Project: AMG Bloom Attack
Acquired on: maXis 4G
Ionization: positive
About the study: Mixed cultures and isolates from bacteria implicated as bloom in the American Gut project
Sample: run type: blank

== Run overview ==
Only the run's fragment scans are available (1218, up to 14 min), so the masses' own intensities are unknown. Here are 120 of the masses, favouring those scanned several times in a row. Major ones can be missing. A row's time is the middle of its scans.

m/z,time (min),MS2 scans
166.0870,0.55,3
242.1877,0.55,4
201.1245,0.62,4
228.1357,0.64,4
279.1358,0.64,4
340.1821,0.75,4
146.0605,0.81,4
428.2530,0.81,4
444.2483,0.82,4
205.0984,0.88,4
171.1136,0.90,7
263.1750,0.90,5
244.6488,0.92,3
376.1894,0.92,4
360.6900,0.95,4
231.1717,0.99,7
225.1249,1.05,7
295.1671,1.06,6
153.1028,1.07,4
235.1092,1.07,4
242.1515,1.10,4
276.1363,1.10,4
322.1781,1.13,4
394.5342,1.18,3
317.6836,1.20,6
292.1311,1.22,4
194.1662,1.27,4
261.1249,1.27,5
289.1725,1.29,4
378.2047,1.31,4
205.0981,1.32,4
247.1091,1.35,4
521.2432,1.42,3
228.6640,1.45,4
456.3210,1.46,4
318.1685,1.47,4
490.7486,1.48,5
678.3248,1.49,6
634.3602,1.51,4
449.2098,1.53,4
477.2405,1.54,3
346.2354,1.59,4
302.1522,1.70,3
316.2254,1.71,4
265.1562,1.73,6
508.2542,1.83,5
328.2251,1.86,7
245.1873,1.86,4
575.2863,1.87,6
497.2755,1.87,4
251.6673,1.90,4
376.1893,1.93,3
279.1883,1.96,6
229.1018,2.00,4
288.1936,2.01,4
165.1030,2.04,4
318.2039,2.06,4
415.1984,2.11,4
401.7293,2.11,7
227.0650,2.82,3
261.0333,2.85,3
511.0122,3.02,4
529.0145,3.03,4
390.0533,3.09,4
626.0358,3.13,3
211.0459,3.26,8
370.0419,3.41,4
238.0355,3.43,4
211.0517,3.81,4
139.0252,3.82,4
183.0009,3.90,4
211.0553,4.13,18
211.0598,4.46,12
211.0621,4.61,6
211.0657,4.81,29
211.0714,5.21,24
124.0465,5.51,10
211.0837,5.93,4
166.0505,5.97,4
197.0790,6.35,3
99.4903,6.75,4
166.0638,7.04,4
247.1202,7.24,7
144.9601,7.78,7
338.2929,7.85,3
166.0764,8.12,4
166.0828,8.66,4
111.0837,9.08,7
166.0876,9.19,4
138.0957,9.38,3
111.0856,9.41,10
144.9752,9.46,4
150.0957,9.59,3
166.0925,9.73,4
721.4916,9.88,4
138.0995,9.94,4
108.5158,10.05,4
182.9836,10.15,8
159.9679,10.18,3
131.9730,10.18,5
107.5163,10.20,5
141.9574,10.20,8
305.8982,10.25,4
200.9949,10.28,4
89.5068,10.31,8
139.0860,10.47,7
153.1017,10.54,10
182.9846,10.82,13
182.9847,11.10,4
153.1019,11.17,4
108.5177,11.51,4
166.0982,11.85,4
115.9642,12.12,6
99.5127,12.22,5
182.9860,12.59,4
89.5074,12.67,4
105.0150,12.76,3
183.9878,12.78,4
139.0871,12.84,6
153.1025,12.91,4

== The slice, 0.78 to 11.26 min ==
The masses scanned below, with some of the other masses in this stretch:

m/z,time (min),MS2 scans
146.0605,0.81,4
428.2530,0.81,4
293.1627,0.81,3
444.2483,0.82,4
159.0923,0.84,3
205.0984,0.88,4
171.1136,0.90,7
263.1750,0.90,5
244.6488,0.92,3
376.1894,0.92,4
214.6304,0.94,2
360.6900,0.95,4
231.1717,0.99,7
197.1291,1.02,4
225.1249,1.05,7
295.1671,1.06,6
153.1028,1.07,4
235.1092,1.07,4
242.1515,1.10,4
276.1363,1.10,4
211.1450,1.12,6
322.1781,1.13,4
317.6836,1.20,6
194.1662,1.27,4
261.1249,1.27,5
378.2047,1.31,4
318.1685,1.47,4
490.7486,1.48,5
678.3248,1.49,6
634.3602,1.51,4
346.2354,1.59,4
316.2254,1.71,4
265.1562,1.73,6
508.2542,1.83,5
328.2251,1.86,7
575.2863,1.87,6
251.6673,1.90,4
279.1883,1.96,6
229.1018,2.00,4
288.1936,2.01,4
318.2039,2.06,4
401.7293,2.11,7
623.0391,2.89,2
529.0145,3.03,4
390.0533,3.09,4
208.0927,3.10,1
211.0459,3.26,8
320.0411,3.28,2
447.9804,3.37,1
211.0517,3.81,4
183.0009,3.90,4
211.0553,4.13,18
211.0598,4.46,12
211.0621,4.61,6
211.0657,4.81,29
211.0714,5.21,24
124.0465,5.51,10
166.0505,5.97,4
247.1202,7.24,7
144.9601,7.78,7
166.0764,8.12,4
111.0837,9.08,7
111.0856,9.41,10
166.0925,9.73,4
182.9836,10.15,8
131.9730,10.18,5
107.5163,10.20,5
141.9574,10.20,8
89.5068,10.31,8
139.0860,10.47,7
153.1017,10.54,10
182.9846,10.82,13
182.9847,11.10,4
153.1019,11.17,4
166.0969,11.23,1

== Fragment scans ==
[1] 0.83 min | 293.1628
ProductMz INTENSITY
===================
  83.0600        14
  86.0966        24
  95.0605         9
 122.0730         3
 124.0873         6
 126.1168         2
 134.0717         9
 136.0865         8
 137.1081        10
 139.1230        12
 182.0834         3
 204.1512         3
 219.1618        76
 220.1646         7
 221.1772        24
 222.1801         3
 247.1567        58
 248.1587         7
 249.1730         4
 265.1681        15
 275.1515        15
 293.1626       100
Ion formula C14H21N4O3+; adduct and structure open. Class: Carboxylic acids and derivatives.
Peak formulas, by exact mass: 83.0600 C4H7N2+; 86.0966 C5H12N+; 95.0605 C5H7N2+; 124.0873 C6H10N3+; 134.0717 C7H8N3+; 136.0865 C7H10N3+; 137.1081 C8H13N2+; 139.1230 C8H15N2+; 204.1512 C12H18N3+ (C2H3NO3 lost); 221.1772 C12H21N4+ (C2O3 lost); 247.1567 C13H19N4O+ (CH2O2 lost); 249.1730 C13H21N4O+ (CO2 lost); 275.1515 C14H19N4O2+ (H2O lost); 293.1626 C14H21N4O3+ (precursor)
Structure candidates for C14H20N4O3 [M+H]+, most likely first: CC(C)CC1NC=CN(C(Cc2cnc[nH]2)C(=O)O)C1=O (in silico) (10%); not listed (90%)

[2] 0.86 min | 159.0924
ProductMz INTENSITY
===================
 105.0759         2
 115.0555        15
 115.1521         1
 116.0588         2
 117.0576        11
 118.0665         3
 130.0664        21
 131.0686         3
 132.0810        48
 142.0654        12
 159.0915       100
Ion C10H11N2+, likely [M+H]+ of C10H10N2; structure open.
Peak formulas, by exact mass: 115.0555 C9H7+ (CH4N2 lost); 118.0665 C8H8N+ (C2H3N lost); 130.0664 C9H8N+ (CH3N lost); 132.0810 C9H10N+ (HCN lost); 142.0654 C10H8N+ (NH3 lost); 159.0915 C10H11N2+ (precursor)
Structure candidates for C10H10N2 [M+H]+, most likely first: 1,2,3,4-tetrahydropyrrolo[2,3-b]indole, c1ccc2c3c([nH]c2c1)NCC3 (15%); not listed (85%)

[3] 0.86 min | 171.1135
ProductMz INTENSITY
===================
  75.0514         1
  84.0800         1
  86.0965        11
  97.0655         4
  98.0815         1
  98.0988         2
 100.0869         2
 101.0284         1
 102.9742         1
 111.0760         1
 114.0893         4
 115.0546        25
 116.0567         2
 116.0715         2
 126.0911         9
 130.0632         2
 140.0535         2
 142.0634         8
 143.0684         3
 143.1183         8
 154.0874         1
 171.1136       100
Ion formula C8H15N2O2+; adduct and structure open. This scan alone may not settle the call.

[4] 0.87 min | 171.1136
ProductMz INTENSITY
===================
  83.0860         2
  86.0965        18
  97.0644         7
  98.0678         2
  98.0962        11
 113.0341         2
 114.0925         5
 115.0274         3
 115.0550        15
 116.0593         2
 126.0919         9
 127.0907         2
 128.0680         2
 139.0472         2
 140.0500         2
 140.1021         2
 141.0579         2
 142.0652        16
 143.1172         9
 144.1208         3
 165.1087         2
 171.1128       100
Tentative composition C8H15N2O2+. Possibly formed in the source.
Peak formulas, by exact mass: 83.0860 C6H11+ (C2H4N2O2 lost); 86.0965 C5H12N+ (C3H3NO2 lost); 97.0644 C6H9O+ (C2H6N2O lost); 98.0962 C6H12N+ (C2H3NO2 lost); 113.0341 C4H5N2O2+ (C4H10 lost); 114.0925 C6H12NO+ (C2H3NO lost); 126.0919 C7H12NO+ (CH3NO lost); 143.1172 C7H15N2O+ (CO lost); 171.1128 C8H15N2O2+ (precursor)

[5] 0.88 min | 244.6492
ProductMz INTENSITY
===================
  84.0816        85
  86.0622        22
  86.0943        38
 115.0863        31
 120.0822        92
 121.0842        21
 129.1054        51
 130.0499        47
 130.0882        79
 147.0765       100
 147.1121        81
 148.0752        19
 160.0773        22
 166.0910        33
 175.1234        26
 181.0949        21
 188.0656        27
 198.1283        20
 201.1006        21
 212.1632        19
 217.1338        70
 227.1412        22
No annotation.

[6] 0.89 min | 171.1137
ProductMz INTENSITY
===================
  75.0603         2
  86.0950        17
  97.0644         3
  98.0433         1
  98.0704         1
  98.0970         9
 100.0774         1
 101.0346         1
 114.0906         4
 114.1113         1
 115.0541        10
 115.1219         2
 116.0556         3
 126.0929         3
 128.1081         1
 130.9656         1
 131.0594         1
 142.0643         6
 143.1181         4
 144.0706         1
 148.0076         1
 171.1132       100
Ion C8H15N2O2+, likely [M+H]+ of C8H14N2O2; structure open. Class: Carboxylic acids and derivatives. This scan alone may not settle the call.
Peak formulas, by exact mass: 86.0950 C5H12N+ (C3H3NO2 lost); 97.0644 C6H9O+ (C2H6N2O lost); 98.0970 C6H12N+ (C2H3NO2 lost); 101.0346 C3H5N2O2+ (C5H10 lost); 114.0906 C6H12NO+ (C2H3NO lost); 115.1219 C6H15N2+ (C2O2 lost); 128.1081 C7H14NO+ (HNCO lost); 143.1181 C7H15N2O+ (CO lost); 171.1132 C8H15N2O2+ (precursor)
Structure candidates for C8H14N2O2 [M+H]+, most likely first: 3,3-diethylpiperazine-2,5-dione, CCC1(CC)NC(=O)CNC1=O (17%); 3-(2-methylpropyl)piperazine-2,5-dione, CC(C)CC1NC(=O)CNC1=O (9%); CCC(C)C1NC(=O)CNC1=O (5%); 3,3-diethylpiperazine-2,6-dione, CCC1(CC)NCC(=O)NC1=O (3%); not listed (66%)

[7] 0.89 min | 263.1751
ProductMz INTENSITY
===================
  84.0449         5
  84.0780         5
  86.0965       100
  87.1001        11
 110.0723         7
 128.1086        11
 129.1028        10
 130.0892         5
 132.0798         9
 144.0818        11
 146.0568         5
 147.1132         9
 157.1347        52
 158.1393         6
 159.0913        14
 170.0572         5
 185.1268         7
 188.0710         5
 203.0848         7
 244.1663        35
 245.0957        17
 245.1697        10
Tentative composition C15H23N2O2+. This scan alone may not settle the call.
Peak formulas, by exact mass: 84.0449 C4H6NO+; 86.0965 C5H12N+; 129.1028 C6H13N2O+; 132.0798 C9H10N+; 144.0818 C10H10N+; 147.1132 C6H15N2O2+; 157.1347 C8H17N2O+; 159.0913 C10H11N2+; 185.1268 C9H17N2O2+ (C6H6 lost)

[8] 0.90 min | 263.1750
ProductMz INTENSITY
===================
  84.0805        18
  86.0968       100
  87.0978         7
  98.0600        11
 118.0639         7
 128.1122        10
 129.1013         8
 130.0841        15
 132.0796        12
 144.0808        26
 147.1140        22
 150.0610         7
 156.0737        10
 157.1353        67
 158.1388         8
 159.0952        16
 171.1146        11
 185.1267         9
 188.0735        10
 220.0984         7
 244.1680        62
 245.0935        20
Tentative composition C15H23N2O2+. This scan alone may not settle the call.
Peak formulas, by exact mass: 84.0805 C5H10N+; 86.0968 C5H12N+; 98.0600 C5H8NO+; 118.0639 C8H8N+; 129.1013 C6H13N2O+; 132.0796 C9H10N+; 144.0808 C10H10N+; 147.1140 C6H15N2O2+; 171.1146 C13H15+ (C2H8N2O2 lost); 185.1267 C9H17N2O2+ (C6H6 lost)

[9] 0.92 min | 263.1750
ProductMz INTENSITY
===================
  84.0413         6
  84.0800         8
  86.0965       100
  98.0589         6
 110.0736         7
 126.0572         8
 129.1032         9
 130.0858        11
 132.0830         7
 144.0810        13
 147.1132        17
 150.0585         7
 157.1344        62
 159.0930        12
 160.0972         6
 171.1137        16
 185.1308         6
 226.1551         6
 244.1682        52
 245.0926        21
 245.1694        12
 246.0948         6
Tentative composition C15H23N2O2+. This scan alone may not settle the call.
Peak formulas, by exact mass: 84.0800 C5H10N+; 86.0965 C5H12N+; 98.0589 C5H8NO+; 129.1032 C6H13N2O+; 130.0858 C6H12NO2+; 144.0810 C10H10N+; 147.1132 C6H15N2O2+; 157.1344 C8H17N2O+; 171.1137 C8H15N2O2+ (C7H8 lost); 185.1308 C14H17+ (CH6N2O2 lost)

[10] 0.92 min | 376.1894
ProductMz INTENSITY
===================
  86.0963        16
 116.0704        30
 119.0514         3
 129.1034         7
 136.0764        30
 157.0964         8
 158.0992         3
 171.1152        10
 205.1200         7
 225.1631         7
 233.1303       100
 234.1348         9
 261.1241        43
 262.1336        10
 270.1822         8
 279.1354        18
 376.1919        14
[M+H]+ of C19H25N3O5; probably Pro-Tyr-Pro, O=C(NC(Cc1ccc(O)cc1)C(=O)N1CCCC1C(=O)O)C1CCCN1 or a near isomer.
Peak formulas, by exact mass: 86.0963 C5H12N+; 116.0704 C5H10NO2+; 129.1034 C6H13N2O+; 136.0764 C8H10NO+; 157.0964 C7H13N2O2+; 171.1152 C13H15+; 225.1631 C17H21+; 261.1241 C14H17N2O3+; 262.1336 C17H16N3+

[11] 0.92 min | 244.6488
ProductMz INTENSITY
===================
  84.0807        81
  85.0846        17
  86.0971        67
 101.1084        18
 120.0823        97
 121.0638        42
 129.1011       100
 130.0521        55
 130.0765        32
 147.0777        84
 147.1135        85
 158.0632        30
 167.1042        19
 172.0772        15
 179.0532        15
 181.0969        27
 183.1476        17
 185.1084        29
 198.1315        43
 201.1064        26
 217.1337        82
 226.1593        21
Unknown.

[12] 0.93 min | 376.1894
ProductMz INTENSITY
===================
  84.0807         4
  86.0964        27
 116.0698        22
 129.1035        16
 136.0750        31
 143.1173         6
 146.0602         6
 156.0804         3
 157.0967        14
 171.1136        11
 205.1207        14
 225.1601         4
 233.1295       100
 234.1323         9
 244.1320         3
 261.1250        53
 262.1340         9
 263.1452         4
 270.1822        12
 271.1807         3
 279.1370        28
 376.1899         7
Tentatively Pro-Tyr-Pro, O=C(NC(Cc1ccc(O)cc1)C(=O)N1CCCC1C(=O)O)C1CCCN1 or a related isomer (C19H25N3O5, [M+H]+).
Peak formulas, by exact mass: 86.0964 C5H12N+; 116.0698 C5H10NO2+; 129.1035 C6H13N2O+; 136.0750 C8H10NO+; 143.1173 C7H15N2O+; 146.0602 C9H8NO+; 157.0967 C7H13N2O2+; 171.1136 C8H15N2O2+; 205.1207 C13H17O2+; 225.1601 C12H21N2O2+; 262.1340 C17H16N3+; 376.1899 C19H26N3O5+ (precursor)

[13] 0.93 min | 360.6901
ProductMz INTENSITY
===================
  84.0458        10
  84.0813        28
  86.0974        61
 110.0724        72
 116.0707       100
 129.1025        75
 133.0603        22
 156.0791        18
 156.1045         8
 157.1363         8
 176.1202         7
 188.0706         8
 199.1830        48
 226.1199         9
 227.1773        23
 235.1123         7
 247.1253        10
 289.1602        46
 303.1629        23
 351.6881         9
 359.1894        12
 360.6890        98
Fragments with one fitting formula: 116.0707 C5H10NO2+, 86.0974 C5H12N+, 84.0813 C5H10N+, 84.0458 C4H6NO+. Possible markers: 86.0974 (leucine or isoleucine immonium), 84.0813 (lysine or pipecolate immonium).

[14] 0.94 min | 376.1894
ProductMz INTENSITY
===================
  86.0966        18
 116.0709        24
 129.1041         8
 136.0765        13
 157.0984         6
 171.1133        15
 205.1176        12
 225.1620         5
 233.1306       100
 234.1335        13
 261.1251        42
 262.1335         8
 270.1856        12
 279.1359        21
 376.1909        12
[M+H]+ of C19H25N3O5; probably Pro-Tyr-Pro, O=C(NC(Cc1ccc(O)cc1)C(=O)N1CCCC1C(=O)O)C1CCCN1 or a near isomer.
Peak formulas, by exact mass: 86.0966 C5H12N+; 116.0709 C5H10NO2+; 136.0765 C8H10NO+; 157.0984 C7H13N2O2+; 171.1133 C8H15N2O2+; 205.1176 C8H17N2O4+; 225.1620 C17H21+; 233.1306 C18H17+; 262.1335 C17H16N3+; 270.1856 C18H24NO+

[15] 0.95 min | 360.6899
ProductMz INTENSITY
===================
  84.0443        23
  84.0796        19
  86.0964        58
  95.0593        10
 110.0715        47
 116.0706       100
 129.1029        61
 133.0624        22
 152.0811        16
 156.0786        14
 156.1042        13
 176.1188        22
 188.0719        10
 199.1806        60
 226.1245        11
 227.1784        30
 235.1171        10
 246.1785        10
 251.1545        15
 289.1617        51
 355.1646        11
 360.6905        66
Fragments with one fitting formula: 116.0706 C5H10NO2+, 86.0964 C5H12N+, 84.0796 C5H10N+, 84.0443 C4H6NO+. Possible markers: 86.0964 (leucine or isoleucine immonium), 84.0796 (lysine or pipecolate immonium), 84.0443 (glutamate or glutamine fragment).

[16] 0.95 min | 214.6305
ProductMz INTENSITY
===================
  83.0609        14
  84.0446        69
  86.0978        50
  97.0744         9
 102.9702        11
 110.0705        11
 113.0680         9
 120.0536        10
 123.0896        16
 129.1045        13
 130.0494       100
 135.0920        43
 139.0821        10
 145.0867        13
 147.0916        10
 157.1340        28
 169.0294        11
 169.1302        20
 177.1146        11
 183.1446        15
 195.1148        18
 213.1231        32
No confident match or formula.

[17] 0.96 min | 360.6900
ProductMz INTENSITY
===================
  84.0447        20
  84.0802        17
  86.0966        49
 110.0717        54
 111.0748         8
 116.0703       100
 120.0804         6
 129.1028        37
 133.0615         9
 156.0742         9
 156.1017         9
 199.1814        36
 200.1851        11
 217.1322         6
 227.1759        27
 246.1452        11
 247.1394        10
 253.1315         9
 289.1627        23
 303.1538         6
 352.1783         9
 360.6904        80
Fragments with one fitting formula: 116.0703 C5H10NO2+, 86.0966 C5H12N+, 84.0802 C5H10N+, 84.0447 C4H6NO+. Possible markers: 86.0966 (leucine or isoleucine immonium), 84.0802 (lysine or pipecolate immonium), 84.0447 (glutamate or glutamine fragment).

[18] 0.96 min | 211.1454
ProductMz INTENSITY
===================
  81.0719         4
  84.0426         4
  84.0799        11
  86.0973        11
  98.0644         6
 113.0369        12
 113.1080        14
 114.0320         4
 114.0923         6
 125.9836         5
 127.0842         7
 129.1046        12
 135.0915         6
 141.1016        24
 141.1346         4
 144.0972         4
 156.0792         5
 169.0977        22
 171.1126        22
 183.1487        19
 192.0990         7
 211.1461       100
Neutral losses: CO to 183.1487, C3H6 to 169.0977. Ranked ion formulas (unconfirmed): C11H19N2O2+ 0.71. Assuming C11H19N2O2+: peaks explained: 183.1487 C10H19N2O+, 171.1126 C8H15N2O2+, 169.0977 C8H13N2O2+, 141.1016 C7H13N2O+, 135.0915 C8H11N2+, 114.0923 C6H12NO+, 113.1080 C6H13N2+, 113.0369 C9H5+, 86.0973 C5H12N+, 84.0799 C5H10N+, 84.0426 C4H6NO+.

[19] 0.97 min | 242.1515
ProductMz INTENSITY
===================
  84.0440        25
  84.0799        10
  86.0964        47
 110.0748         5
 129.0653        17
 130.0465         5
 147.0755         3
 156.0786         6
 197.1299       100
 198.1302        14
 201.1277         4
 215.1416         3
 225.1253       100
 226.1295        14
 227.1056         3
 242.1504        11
Ion formula C11H20N3O3+; adduct and structure open. Class: Carboxylic acids and derivatives.
Peak formulas, by exact mass: 84.0440 C4H6NO+; 84.0799 C5H10N+; 86.0964 C5H12N+; 129.0653 C5H9N2O2+; 197.1299 C10H17N2O2+ (CH3NO lost); 242.1504 C11H20N3O3+ (precursor)

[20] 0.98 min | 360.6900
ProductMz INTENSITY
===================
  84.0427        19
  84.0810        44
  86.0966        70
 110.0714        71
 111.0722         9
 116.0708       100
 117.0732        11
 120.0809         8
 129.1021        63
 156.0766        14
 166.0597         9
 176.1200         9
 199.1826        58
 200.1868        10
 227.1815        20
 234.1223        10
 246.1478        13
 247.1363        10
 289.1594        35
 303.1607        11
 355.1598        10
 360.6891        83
Fragments with one fitting formula: 120.0809 C8H10N+, 116.0708 C5H10NO2+, 86.0966 C5H12N+, 84.0810 C5H10N+. Possible markers: 86.0966 (leucine or isoleucine immonium), 84.0810 (lysine or pipecolate immonium).

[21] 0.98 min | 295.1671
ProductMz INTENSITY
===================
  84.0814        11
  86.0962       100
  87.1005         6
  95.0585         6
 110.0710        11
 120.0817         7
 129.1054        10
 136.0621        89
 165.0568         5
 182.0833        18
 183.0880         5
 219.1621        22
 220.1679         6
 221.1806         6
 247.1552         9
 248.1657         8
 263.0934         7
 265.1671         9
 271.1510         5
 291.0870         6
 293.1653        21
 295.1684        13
[M+H]+ of C15H22N2O4; probably H-Leu-Tyr-OH, CC(C)CC(N)C(=O)NC(Cc1ccc(O)cc1)C(=O)O or a near isomer. Class: Carboxylic acids and derivatives.
Peak formulas, by exact mass: 84.0814 C5H10N+; 86.0962 C5H12N+; 95.0585 C5H7N2+; 120.0817 C8H10N+
Structure candidates for C15H22N2O4 [M+H]+, most likely first: H-Leu-Tyr-OH, CC(C)CC(N)C(=O)NC(Cc1ccc(O)cc1)C(=O)O (25%); Ile-Tyr, CCC(C)C(N)C(=O)NC(Cc1ccc(O)cc1)C(=O)O (13%); not listed (62%)

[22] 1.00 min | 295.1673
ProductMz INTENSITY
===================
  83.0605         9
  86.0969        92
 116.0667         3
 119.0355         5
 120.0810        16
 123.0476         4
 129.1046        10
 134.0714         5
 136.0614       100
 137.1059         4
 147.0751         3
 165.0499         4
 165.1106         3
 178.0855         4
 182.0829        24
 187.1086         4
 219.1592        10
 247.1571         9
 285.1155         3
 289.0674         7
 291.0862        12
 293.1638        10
[M+H]+ of C15H22N2O4; probably H-Leu-Tyr-OH, CC(C)CC(N)C(=O)NC(Cc1ccc(O)cc1)C(=O)O or a near isomer. Class: Carboxylic acids and derivatives.
Peak formulas, by exact mass: 83.0605 C4H7N2+; 86.0969 C5H12N+; 120.0810 C8H10N+; 136.0614 C4H10NO4+; 137.1059 C8H13N2+; 187.1086 C8H15N2O3+
Structure candidates for C15H22N2O4 [M+H]+, most likely first: H-Leu-Tyr-OH, CC(C)CC(N)C(=O)NC(Cc1ccc(O)cc1)C(=O)O (25%); Ile-Tyr, CCC(C)C(N)C(=O)NC(Cc1ccc(O)cc1)C(=O)O (13%); not listed (62%)

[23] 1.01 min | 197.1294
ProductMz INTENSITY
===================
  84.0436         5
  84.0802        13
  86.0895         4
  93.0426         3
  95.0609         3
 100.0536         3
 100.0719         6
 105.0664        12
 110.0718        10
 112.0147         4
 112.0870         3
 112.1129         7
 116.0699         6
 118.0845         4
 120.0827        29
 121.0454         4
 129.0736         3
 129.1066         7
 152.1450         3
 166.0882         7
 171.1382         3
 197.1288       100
Ion formula C10H17N2O2+; adduct and structure open. This scan alone may not settle the call.

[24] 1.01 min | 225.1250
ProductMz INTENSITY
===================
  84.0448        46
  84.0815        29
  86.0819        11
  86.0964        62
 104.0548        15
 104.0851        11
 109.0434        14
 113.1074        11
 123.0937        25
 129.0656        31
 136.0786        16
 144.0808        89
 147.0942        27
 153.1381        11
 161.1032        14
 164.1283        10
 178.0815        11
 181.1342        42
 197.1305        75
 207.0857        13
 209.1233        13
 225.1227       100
Ion formula C11H17N2O3+; adduct and structure open. This scan alone may not settle the call.

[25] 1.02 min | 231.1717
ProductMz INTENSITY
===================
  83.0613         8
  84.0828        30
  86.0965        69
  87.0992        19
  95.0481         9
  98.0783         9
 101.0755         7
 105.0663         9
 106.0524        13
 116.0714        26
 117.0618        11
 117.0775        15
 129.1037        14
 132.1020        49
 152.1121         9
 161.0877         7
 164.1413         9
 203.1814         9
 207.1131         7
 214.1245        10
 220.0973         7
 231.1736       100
Fragments with one fitting formula: 116.0714 C5H10NO2+, 86.0965 C5H12N+, 83.0613 C4H7N2+. Possible markers: 86.0965 (leucine or isoleucine immonium).

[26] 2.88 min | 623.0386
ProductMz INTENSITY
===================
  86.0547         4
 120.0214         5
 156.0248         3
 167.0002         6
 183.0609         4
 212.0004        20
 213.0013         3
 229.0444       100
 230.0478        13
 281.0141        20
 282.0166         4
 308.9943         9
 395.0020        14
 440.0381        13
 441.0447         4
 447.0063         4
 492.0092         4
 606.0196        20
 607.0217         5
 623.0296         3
Likely inorganic or metal-containing ion. This scan alone may not settle the call.

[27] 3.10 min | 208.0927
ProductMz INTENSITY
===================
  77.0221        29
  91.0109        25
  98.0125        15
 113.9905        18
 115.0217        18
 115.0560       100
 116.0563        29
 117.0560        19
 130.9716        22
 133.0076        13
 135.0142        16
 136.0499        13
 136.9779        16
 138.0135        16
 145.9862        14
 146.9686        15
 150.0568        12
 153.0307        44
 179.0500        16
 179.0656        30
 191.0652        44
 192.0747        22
Neutral losses: NH3 to 191.0652. Fragments with one fitting formula: 77.0221 C2H5O3+.

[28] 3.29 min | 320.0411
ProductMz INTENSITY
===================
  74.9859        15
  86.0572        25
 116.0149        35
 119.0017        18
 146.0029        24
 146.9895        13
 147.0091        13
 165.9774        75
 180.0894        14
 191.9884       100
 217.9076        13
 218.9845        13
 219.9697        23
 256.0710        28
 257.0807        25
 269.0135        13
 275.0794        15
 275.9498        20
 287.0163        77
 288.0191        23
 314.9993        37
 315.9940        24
Ranked ion formulas (unconfirmed): C12H10ClF3N3O2+ 0.09.

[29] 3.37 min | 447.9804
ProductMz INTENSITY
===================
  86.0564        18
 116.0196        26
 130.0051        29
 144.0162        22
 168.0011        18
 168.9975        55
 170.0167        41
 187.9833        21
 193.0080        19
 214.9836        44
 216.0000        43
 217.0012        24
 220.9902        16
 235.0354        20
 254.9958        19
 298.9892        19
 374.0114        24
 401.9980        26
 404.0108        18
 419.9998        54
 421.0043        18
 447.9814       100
Likely metal adduct ion.

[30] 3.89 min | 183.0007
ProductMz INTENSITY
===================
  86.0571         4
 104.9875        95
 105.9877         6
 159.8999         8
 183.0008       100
Likely inorganic or metal-containing ion. This scan alone may not settle the call.

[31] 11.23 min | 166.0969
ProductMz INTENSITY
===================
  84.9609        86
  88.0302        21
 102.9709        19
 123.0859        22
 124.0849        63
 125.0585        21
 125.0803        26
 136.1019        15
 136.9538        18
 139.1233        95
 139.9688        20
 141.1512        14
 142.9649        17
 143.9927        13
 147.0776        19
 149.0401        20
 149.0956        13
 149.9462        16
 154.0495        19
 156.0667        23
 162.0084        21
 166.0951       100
Ion formula C8H12N3O+; adduct and structure open. This scan alone may not settle the call.

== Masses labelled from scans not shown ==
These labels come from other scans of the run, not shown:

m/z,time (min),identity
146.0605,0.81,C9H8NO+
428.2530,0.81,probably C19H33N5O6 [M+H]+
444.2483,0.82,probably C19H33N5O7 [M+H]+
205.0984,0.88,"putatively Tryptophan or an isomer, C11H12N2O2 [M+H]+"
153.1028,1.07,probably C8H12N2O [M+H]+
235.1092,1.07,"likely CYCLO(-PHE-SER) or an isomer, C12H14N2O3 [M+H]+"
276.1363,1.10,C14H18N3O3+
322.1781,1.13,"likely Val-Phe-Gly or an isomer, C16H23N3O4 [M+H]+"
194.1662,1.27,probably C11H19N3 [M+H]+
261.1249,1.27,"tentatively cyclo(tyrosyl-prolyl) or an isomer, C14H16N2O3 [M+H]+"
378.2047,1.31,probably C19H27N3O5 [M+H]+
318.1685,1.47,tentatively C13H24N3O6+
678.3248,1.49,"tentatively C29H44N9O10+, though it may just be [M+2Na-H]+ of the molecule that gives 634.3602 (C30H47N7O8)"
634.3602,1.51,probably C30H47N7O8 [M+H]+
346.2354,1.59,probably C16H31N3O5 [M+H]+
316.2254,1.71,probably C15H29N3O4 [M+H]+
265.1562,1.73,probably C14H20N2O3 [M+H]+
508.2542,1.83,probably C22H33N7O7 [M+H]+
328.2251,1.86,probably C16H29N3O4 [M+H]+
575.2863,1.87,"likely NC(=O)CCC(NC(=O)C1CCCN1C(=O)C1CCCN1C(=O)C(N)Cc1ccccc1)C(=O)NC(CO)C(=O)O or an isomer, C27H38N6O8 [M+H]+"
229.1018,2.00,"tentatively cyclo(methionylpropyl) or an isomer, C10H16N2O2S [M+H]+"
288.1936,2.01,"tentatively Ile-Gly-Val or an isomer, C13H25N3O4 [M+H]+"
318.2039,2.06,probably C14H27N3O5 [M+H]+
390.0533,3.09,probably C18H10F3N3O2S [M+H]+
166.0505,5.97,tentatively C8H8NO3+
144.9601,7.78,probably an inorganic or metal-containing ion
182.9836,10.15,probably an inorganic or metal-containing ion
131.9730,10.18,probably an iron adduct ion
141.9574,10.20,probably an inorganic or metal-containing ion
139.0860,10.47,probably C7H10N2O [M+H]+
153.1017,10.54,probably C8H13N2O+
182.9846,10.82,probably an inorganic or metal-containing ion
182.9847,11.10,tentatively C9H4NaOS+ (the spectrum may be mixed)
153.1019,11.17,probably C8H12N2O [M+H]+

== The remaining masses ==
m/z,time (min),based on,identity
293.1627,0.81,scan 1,C14H21N4O3+
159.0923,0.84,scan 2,probably C10H10N2 [M+H]+
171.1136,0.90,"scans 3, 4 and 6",probably C8H14N2O2 [M+H]+
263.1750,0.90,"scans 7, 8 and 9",tentatively C15H23N2O2+
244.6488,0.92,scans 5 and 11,unassigned
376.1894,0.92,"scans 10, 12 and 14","likely Pro-Tyr-Pro or an isomer, C19H25N3O5 [M+H]+"
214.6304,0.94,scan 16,unassigned
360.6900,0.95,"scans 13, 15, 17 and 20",unassigned
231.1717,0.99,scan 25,unassigned
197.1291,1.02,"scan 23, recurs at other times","probably C10H17N2O2+ (perhaps background, or a peak's tail)"
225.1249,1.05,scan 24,probably C11H17N2O3+
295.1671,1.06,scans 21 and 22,"likely H-Leu-Tyr-OH or an isomer, C15H22N2O4 [M+H]+"
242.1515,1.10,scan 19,C11H20N3O3+
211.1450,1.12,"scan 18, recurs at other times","unassigned (perhaps background, or a peak's tail)"
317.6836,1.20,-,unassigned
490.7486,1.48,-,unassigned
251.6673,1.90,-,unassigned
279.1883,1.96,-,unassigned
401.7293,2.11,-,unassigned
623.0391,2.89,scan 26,probably an inorganic or metal-containing ion
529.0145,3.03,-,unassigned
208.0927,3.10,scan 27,unassigned
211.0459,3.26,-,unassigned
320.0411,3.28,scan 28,unassigned
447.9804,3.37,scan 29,probably a metal adduct ion
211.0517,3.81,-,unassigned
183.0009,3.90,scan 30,probably an inorganic or metal-containing ion
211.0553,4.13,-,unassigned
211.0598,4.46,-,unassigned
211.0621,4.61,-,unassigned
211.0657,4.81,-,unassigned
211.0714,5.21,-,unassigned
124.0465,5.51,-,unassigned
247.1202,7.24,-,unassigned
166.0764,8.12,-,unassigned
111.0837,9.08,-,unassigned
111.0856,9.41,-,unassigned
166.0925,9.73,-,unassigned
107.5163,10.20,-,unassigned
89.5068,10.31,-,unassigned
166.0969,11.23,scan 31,probably C8H12N3O+